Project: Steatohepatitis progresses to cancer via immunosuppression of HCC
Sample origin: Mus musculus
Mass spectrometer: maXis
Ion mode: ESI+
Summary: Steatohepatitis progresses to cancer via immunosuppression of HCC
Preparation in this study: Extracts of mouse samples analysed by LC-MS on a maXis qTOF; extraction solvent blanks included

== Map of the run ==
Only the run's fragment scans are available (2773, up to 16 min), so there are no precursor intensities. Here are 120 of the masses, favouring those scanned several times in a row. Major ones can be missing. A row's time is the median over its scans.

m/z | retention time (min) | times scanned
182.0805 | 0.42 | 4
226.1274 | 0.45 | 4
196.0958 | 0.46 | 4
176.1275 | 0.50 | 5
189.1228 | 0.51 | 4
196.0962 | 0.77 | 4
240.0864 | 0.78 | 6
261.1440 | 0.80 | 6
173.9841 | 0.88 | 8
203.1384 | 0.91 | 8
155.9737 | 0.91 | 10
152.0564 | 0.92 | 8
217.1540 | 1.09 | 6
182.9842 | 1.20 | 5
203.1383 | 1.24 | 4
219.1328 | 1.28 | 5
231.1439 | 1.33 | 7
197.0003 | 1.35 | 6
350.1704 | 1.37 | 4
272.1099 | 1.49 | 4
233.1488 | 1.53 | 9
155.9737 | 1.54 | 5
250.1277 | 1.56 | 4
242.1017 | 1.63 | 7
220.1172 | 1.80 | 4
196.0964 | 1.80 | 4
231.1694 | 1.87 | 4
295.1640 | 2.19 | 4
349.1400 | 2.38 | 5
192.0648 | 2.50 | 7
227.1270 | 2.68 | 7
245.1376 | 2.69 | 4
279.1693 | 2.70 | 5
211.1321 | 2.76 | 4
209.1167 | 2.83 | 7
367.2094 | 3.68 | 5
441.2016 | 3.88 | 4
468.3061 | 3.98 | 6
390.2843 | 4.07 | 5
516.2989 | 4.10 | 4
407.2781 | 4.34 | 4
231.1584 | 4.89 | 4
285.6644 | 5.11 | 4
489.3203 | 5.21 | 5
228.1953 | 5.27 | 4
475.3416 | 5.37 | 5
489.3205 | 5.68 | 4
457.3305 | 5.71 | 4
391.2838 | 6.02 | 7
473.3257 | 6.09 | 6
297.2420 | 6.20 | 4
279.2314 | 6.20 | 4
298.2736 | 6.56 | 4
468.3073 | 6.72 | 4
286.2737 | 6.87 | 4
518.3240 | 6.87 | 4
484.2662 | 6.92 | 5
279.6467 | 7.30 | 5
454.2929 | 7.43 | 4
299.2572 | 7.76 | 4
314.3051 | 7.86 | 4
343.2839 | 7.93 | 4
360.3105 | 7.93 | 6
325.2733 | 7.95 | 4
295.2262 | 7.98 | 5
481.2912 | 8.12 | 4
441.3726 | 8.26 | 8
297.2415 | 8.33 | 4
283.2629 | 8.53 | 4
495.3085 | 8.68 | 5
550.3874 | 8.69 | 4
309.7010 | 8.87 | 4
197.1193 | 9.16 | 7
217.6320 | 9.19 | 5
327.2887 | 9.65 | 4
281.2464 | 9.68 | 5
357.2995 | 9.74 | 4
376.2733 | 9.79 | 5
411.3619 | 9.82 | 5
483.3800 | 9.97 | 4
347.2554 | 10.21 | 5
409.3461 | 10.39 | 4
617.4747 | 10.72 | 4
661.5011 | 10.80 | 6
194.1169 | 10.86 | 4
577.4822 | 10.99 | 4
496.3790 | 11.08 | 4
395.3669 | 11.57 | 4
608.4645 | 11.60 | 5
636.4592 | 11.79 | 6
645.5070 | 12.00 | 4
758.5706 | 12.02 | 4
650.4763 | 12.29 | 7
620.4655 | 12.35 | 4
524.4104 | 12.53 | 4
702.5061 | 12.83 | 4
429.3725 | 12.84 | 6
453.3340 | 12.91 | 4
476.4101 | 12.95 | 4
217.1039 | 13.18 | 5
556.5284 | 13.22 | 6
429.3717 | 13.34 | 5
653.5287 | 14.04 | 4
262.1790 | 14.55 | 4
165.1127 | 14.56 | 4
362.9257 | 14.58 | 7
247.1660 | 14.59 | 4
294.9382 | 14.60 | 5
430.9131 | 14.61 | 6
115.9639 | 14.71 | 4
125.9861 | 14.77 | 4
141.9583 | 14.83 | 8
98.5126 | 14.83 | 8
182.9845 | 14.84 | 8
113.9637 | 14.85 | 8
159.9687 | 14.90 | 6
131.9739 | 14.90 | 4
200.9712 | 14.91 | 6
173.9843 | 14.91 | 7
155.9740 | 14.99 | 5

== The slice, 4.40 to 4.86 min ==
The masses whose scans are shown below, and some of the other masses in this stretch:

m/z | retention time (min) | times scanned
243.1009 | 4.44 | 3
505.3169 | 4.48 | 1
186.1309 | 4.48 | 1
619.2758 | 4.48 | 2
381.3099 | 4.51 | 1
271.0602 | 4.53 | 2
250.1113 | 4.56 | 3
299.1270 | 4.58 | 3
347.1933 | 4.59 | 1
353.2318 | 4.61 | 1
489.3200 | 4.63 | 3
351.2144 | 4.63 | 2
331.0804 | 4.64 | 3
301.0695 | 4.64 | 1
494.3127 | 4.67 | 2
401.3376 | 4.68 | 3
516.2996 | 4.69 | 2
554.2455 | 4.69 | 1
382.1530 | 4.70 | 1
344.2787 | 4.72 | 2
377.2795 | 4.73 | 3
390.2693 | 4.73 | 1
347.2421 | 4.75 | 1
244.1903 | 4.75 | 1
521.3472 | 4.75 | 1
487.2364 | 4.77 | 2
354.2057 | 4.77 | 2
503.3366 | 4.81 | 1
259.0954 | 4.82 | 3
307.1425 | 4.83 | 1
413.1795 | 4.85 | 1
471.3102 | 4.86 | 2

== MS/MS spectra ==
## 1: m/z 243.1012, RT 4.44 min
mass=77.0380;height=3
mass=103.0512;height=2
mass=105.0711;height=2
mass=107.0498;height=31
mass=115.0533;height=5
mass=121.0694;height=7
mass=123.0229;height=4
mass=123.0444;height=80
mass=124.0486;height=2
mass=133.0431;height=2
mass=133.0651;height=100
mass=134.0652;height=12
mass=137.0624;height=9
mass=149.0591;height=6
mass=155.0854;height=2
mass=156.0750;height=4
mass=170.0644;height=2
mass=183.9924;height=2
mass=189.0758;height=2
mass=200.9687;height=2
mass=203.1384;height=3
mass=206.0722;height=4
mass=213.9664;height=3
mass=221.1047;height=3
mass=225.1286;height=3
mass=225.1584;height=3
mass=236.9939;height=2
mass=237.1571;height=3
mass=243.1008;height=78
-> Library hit: Equol; C15H14O3; [M+H]+; Oc1ccc(C2COc3cc(O)ccc3C2)cc1. (Phenylpropanoids and polyketides / Isoflavonoids).
Peaks:
- 243.1008: precursor
- 149.0591: C9H9O2+ (*C1COc2cc(O)ccc2C1)
- 133.0651: C9H9O+
- 123.0444: C7H7O2+
- 107.0498: C7H7O+ hydroxybenzyl

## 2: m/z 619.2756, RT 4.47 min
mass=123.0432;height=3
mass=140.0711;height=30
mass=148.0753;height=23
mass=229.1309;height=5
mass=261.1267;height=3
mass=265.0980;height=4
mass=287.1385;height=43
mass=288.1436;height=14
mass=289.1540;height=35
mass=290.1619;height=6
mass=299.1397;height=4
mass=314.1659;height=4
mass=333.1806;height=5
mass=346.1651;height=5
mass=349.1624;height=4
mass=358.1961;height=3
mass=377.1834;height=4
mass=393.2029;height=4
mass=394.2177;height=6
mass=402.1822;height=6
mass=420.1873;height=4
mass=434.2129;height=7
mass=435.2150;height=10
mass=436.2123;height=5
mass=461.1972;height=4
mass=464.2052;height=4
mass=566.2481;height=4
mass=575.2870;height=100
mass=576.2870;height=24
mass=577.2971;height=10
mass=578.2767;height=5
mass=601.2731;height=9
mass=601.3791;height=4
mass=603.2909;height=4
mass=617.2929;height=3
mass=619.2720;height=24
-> Likely formula C33H38N4O8 ([M+H]+, ion C33H39N4O8+). Confidence 0.95. Class: Tetrapyrroles and derivatives.
Structure candidates for C33H38N4O8 [M+H]+, most likely first:
- C=CC1=C(C)C(Cc2[nH]c(C3c4[nH]c(CC5NC(=O)C(C)=C5CCO)c(C)c4C(=O)C3C(=O)O)c(CCC(=O)O)c2C)NC1=O (in silico): 16%
- not listed: 84%
Peaks:
- 619.2720: precursor
- 575.2870: C32H39N4O6+
- 461.1972: C28H29O6+
- 436.2123: C26H30NO5+
- 434.2129: C30H28NO2+
- 402.1822: C24H24N3O3+
- 346.1651: C19H24NO5+
- 333.1806: C18H25N2O4+
- 289.1540: C16H21N2O3+
- 287.1385: C16H19N2O3+
- 148.0753: C9H10NO+
- 140.0711: C7H10NO2+

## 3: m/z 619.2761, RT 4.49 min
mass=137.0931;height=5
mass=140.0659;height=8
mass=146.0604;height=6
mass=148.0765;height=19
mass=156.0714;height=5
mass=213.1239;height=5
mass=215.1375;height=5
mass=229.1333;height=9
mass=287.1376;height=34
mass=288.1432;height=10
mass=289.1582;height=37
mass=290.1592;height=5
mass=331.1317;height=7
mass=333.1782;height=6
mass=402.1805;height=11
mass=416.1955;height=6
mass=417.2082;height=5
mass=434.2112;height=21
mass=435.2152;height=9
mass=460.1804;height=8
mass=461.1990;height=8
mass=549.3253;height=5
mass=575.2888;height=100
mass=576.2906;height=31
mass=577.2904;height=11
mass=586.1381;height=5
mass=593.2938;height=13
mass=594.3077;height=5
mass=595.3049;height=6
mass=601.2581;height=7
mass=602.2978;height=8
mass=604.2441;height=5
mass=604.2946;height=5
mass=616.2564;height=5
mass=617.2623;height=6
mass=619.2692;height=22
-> Likely formula C33H38N4O8 ([M+H]+, ion C33H39N4O8+). Confidence 0.94. Class: Tetrapyrroles and derivatives.
Structure candidates for C33H38N4O8 [M+H]+, most likely first:
- C=CC1=C(C)C(Cc2[nH]c(C3c4[nH]c(CC5NC(=O)C(C)=C5CCO)c(C)c4C(=O)C3C(=O)O)c(CCC(=O)O)c2C)NC1=O (in silico): 16%
- not listed: 84%
Peaks:
- 619.2692: precursor
- 575.2888: C32H39N4O6+
- 434.2112: C30H28NO2+
- 416.1955: C25H26N3O3+
- 402.1805: C24H24N3O3+
- 331.1317: C22H19O3+
- 289.1582: C21H21O+
- 287.1376: C16H19N2O3+
- 229.1333: C14H17N2O+
- 215.1375: C10H19N2O3+
- 213.1239: C10H17N2O3+
- 148.0765: C9H10NO+
- 146.0604: C9H8NO+

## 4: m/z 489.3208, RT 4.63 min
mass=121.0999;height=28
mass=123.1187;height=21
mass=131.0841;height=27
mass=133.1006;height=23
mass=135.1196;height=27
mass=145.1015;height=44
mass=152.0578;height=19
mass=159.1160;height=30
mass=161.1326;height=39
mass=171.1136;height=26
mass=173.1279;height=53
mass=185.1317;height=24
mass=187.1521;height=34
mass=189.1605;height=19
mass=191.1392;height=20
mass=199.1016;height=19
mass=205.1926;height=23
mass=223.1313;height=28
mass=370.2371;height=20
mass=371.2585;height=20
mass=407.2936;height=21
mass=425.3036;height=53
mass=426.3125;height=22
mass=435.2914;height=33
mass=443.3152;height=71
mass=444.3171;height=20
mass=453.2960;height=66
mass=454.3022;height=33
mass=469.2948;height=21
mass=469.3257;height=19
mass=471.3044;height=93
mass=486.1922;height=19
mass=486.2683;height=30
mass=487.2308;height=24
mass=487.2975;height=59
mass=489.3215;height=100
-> The ion is C29H45O6+.

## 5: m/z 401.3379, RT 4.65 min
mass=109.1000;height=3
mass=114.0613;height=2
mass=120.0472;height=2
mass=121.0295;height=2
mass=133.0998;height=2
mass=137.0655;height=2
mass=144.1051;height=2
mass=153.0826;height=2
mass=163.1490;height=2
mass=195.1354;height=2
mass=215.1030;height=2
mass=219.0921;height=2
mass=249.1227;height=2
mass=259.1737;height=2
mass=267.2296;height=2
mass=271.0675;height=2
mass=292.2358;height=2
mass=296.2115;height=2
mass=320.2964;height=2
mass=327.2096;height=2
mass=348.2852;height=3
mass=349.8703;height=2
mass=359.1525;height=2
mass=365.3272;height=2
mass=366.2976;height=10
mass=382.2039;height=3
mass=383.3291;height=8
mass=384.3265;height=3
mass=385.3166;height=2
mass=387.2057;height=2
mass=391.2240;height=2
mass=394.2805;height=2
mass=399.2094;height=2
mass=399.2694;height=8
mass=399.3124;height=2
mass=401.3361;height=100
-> Best ion formula, uncertain: C22H45N2O4+. This scan alone may not settle the call.

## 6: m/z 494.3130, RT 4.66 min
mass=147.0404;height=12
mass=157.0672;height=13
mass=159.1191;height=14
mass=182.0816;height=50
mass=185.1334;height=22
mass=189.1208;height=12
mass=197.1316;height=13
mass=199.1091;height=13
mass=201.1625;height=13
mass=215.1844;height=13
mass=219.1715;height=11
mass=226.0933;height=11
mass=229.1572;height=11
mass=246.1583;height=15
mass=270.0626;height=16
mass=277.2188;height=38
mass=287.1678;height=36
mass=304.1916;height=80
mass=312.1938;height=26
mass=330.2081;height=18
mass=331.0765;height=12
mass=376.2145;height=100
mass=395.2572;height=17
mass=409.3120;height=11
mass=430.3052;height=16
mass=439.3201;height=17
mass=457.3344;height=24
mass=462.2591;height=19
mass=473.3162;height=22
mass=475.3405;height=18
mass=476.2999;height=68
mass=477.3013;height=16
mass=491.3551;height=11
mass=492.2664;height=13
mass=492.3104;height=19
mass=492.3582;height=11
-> Best ion formula, uncertain: C27H44NO7+. This scan alone may not settle the call.

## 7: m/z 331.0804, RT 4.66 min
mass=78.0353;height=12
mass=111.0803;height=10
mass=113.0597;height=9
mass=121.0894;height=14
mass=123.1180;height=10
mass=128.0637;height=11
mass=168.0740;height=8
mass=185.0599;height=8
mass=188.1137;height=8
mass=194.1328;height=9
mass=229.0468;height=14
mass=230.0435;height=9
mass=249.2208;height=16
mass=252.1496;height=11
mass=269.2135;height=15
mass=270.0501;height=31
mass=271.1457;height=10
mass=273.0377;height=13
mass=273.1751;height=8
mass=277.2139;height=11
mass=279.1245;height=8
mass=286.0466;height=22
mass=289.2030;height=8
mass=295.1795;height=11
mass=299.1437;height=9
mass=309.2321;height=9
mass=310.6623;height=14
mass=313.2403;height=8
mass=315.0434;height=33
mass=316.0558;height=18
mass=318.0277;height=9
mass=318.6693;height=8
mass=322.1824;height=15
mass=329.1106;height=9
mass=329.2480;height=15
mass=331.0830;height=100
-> Best ion formula, uncertain: C17H15O7+.

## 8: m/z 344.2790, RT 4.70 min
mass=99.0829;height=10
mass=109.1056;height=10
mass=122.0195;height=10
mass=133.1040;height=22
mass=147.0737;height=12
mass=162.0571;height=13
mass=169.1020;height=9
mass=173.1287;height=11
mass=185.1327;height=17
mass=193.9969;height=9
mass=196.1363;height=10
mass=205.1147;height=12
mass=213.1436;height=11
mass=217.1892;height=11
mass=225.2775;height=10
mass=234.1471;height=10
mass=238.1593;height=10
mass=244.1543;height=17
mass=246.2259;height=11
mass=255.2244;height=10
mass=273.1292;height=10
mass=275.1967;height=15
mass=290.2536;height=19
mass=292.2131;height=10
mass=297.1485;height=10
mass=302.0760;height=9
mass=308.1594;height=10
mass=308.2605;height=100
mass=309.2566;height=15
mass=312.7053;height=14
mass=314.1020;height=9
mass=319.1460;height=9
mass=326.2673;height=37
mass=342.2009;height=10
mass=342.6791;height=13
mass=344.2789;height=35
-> The ion is C19H38NO4+.

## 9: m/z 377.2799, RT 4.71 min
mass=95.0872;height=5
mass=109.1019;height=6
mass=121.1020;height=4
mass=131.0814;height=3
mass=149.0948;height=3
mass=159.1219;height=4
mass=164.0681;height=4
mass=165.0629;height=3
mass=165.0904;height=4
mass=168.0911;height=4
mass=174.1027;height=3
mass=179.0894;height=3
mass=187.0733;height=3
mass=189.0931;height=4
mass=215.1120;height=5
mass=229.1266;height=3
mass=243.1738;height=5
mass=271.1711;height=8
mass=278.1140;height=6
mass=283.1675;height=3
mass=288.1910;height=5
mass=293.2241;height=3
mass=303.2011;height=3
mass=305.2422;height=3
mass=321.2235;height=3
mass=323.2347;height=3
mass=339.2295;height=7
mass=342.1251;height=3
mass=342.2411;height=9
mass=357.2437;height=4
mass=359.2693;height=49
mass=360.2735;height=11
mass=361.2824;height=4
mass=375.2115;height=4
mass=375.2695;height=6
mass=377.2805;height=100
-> Best ion formula, uncertain: C22H37N2O3+. Confidence 0.89.
Peaks:
- 377.2805: precursor
- 359.2693: C22H35N2O2+
- 342.2411: C22H32NO2+
- 243.1738: C17H23O+
- 165.0904: C10H13O2+
- 149.0948: C10H13O+
- 131.0814: C5H11N2O2+
- 121.1020: C9H13+
- 109.1019: C8H13+

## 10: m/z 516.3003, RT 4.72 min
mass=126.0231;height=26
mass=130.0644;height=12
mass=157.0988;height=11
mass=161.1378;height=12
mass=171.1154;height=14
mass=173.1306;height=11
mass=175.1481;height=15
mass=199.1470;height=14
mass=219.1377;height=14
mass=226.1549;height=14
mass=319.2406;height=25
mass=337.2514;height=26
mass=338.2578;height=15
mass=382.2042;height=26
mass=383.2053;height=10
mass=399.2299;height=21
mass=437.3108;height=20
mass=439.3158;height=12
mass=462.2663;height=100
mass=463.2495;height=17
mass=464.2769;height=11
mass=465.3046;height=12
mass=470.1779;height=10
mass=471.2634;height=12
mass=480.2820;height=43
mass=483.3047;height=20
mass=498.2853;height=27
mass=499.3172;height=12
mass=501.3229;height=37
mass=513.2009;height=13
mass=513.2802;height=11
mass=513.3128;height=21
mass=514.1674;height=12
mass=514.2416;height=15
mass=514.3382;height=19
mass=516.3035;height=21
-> Likely formula C26H45NO7S ([M+H]+, ion C26H46NO7S+). Confidence 0.96. Class: Steroids and steroid derivatives.
Structure candidates for C26H45NO7S [M+H]+, most likely first:
- taurohyocholic acid, CC(CCC(=O)NCCS(=O)(=O)O)C1CCC2C3C(O)C(O)C4CC(O)CCC4(C)C3CCC12C: 7%
- CC(CCC(=O)NCCS(=O)(=O)O)C1CCC2C3(O)CCC4CC(O)CCC4(C)C3CC(O)C12C: 4%
- not listed: 89%
Peaks:
- 516.3035: precursor
- 498.2853: C26H44NO6S+
- 471.2634: C24H41NO6S+•
- 465.3046: C26H43NO6+•
- 463.2495: C26H39O5S+
- 462.2663: C26H40NO4S+
- 382.2042: C20H32NO4S+
- 338.2578: C24H34O+•
- 337.2514: C24H33O+
- 319.2406: C24H31+
- 219.1377: C14H19O2+
- 199.1470: C15H19+
- 175.1481: C13H19+
- 171.1154: C13H15+
- 130.0644: C9H8N+

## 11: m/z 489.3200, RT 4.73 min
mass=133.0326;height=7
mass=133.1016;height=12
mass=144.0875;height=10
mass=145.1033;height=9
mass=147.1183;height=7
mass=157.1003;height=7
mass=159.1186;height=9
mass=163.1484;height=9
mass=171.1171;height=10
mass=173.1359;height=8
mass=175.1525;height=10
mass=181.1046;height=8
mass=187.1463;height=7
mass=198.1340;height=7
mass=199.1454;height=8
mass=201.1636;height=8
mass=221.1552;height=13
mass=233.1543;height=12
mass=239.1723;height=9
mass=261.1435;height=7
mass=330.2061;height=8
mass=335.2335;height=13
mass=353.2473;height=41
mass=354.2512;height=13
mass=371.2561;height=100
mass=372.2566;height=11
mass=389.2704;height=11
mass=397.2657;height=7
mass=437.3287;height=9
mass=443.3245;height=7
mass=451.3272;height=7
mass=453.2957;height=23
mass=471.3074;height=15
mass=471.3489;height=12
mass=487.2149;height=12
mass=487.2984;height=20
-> Best ion formula, uncertain: C26H49O6S+. This scan alone may not settle the call. Confidence 0.56.
Peaks:
- 371.2561: C24H35O3+
- 353.2473: C24H33O2+
- 233.1543: C15H21O2+
- 221.1552: C11H25O2S+
- 201.1636: C15H21+
- 181.1046: C11H17S+
- 173.1359: C10H21S+
- 171.1171: C13H15+
- 163.1484: C12H19+
- 157.1003: C12H13+
- 145.1033: C8H17S+
- 133.1016: C10H13+
- 133.0326: C5H9O2S+

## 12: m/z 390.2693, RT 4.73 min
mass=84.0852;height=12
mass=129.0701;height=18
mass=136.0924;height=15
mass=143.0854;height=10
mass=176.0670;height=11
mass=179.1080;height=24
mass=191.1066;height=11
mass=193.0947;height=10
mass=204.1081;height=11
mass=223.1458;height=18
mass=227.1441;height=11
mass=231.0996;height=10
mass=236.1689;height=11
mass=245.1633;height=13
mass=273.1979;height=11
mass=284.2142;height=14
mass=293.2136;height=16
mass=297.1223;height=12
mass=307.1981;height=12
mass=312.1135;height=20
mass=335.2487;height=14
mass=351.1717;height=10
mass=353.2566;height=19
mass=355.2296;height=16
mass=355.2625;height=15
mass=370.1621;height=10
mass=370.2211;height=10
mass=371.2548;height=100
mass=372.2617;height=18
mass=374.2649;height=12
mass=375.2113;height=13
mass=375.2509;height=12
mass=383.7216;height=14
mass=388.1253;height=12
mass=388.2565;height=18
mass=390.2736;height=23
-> Low-mass fragments fit 143.0854 C11H11+, 129.0701 C10H9+. No confident formula. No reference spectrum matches.

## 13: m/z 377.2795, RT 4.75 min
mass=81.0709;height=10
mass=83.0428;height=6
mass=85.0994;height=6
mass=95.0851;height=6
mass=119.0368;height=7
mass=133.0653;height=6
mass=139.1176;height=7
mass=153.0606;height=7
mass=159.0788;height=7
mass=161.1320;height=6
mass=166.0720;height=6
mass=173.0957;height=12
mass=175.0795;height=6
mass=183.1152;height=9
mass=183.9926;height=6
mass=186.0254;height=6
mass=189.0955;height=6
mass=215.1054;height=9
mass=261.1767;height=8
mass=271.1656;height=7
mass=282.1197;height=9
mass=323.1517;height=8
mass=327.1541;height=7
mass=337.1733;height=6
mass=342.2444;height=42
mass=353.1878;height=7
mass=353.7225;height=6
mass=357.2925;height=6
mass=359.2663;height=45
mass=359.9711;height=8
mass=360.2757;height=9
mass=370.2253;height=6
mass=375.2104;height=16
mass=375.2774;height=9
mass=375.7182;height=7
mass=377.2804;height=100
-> Best ion formula, uncertain: C22H37N2O3+.

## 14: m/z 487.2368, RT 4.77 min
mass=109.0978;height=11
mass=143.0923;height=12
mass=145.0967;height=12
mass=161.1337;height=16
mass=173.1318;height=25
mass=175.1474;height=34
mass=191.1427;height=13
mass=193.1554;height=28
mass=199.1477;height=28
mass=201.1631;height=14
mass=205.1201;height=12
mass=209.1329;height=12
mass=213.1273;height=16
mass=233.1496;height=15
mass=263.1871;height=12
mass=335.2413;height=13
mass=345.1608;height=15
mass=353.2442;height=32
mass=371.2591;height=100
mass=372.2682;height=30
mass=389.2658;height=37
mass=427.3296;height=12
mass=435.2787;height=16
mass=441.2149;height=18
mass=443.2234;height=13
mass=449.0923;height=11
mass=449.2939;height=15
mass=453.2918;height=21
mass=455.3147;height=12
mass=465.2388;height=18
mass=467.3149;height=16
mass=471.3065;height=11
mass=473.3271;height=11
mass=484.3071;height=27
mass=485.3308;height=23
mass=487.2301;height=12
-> Best ion formula, uncertain: C24H39O8S+. Much of the strong signal is not assigned to this ion.

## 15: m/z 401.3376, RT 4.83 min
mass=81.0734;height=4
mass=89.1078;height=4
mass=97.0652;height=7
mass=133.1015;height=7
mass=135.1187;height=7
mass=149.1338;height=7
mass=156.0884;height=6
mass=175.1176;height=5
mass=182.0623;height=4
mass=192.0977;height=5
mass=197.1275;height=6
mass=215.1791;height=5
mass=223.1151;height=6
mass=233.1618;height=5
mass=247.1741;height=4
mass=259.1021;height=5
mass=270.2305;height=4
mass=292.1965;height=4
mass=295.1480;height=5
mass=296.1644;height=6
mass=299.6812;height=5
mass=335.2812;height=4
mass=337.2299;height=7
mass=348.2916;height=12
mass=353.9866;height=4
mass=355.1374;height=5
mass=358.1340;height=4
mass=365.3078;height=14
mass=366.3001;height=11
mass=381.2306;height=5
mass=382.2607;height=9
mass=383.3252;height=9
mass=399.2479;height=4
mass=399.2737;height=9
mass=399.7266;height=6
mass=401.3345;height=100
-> Best ion formula, uncertain: C22H45N2O4+. This scan alone may not settle the call.

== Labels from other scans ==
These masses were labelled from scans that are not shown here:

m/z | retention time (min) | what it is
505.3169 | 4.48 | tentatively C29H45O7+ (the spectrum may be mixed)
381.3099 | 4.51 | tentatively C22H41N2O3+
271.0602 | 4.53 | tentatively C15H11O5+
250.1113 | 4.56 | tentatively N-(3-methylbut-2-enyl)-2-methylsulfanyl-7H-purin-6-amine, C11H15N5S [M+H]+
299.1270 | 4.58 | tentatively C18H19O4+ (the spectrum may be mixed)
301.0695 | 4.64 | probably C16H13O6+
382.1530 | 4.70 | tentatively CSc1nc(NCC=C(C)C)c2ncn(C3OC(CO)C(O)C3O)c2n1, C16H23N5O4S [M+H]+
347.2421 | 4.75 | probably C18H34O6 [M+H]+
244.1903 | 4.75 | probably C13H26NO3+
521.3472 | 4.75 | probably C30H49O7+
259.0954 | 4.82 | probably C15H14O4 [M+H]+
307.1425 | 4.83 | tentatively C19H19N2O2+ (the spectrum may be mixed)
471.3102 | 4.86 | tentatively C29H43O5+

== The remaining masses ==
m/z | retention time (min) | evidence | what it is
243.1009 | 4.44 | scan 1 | putatively Equol, C15H14O3 [M+H]+
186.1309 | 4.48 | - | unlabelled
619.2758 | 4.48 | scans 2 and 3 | probably C33H38N4O8 [M+H]+
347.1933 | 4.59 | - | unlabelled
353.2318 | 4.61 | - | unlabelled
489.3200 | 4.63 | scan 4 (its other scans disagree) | probably C29H45O6+
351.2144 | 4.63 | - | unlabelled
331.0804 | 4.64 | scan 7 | tentatively C17H15O7+
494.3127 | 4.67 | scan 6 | tentatively C27H44NO7+
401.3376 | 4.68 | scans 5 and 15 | tentatively C22H45N2O4+
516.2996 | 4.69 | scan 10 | probably C26H45NO7S [M+H]+
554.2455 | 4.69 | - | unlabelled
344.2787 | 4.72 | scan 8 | probably C19H38NO4+
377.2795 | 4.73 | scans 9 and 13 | tentatively C22H37N2O3+
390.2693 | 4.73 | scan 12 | unlabelled
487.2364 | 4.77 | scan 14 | tentatively C24H39O8S+ (the spectrum may be mixed)
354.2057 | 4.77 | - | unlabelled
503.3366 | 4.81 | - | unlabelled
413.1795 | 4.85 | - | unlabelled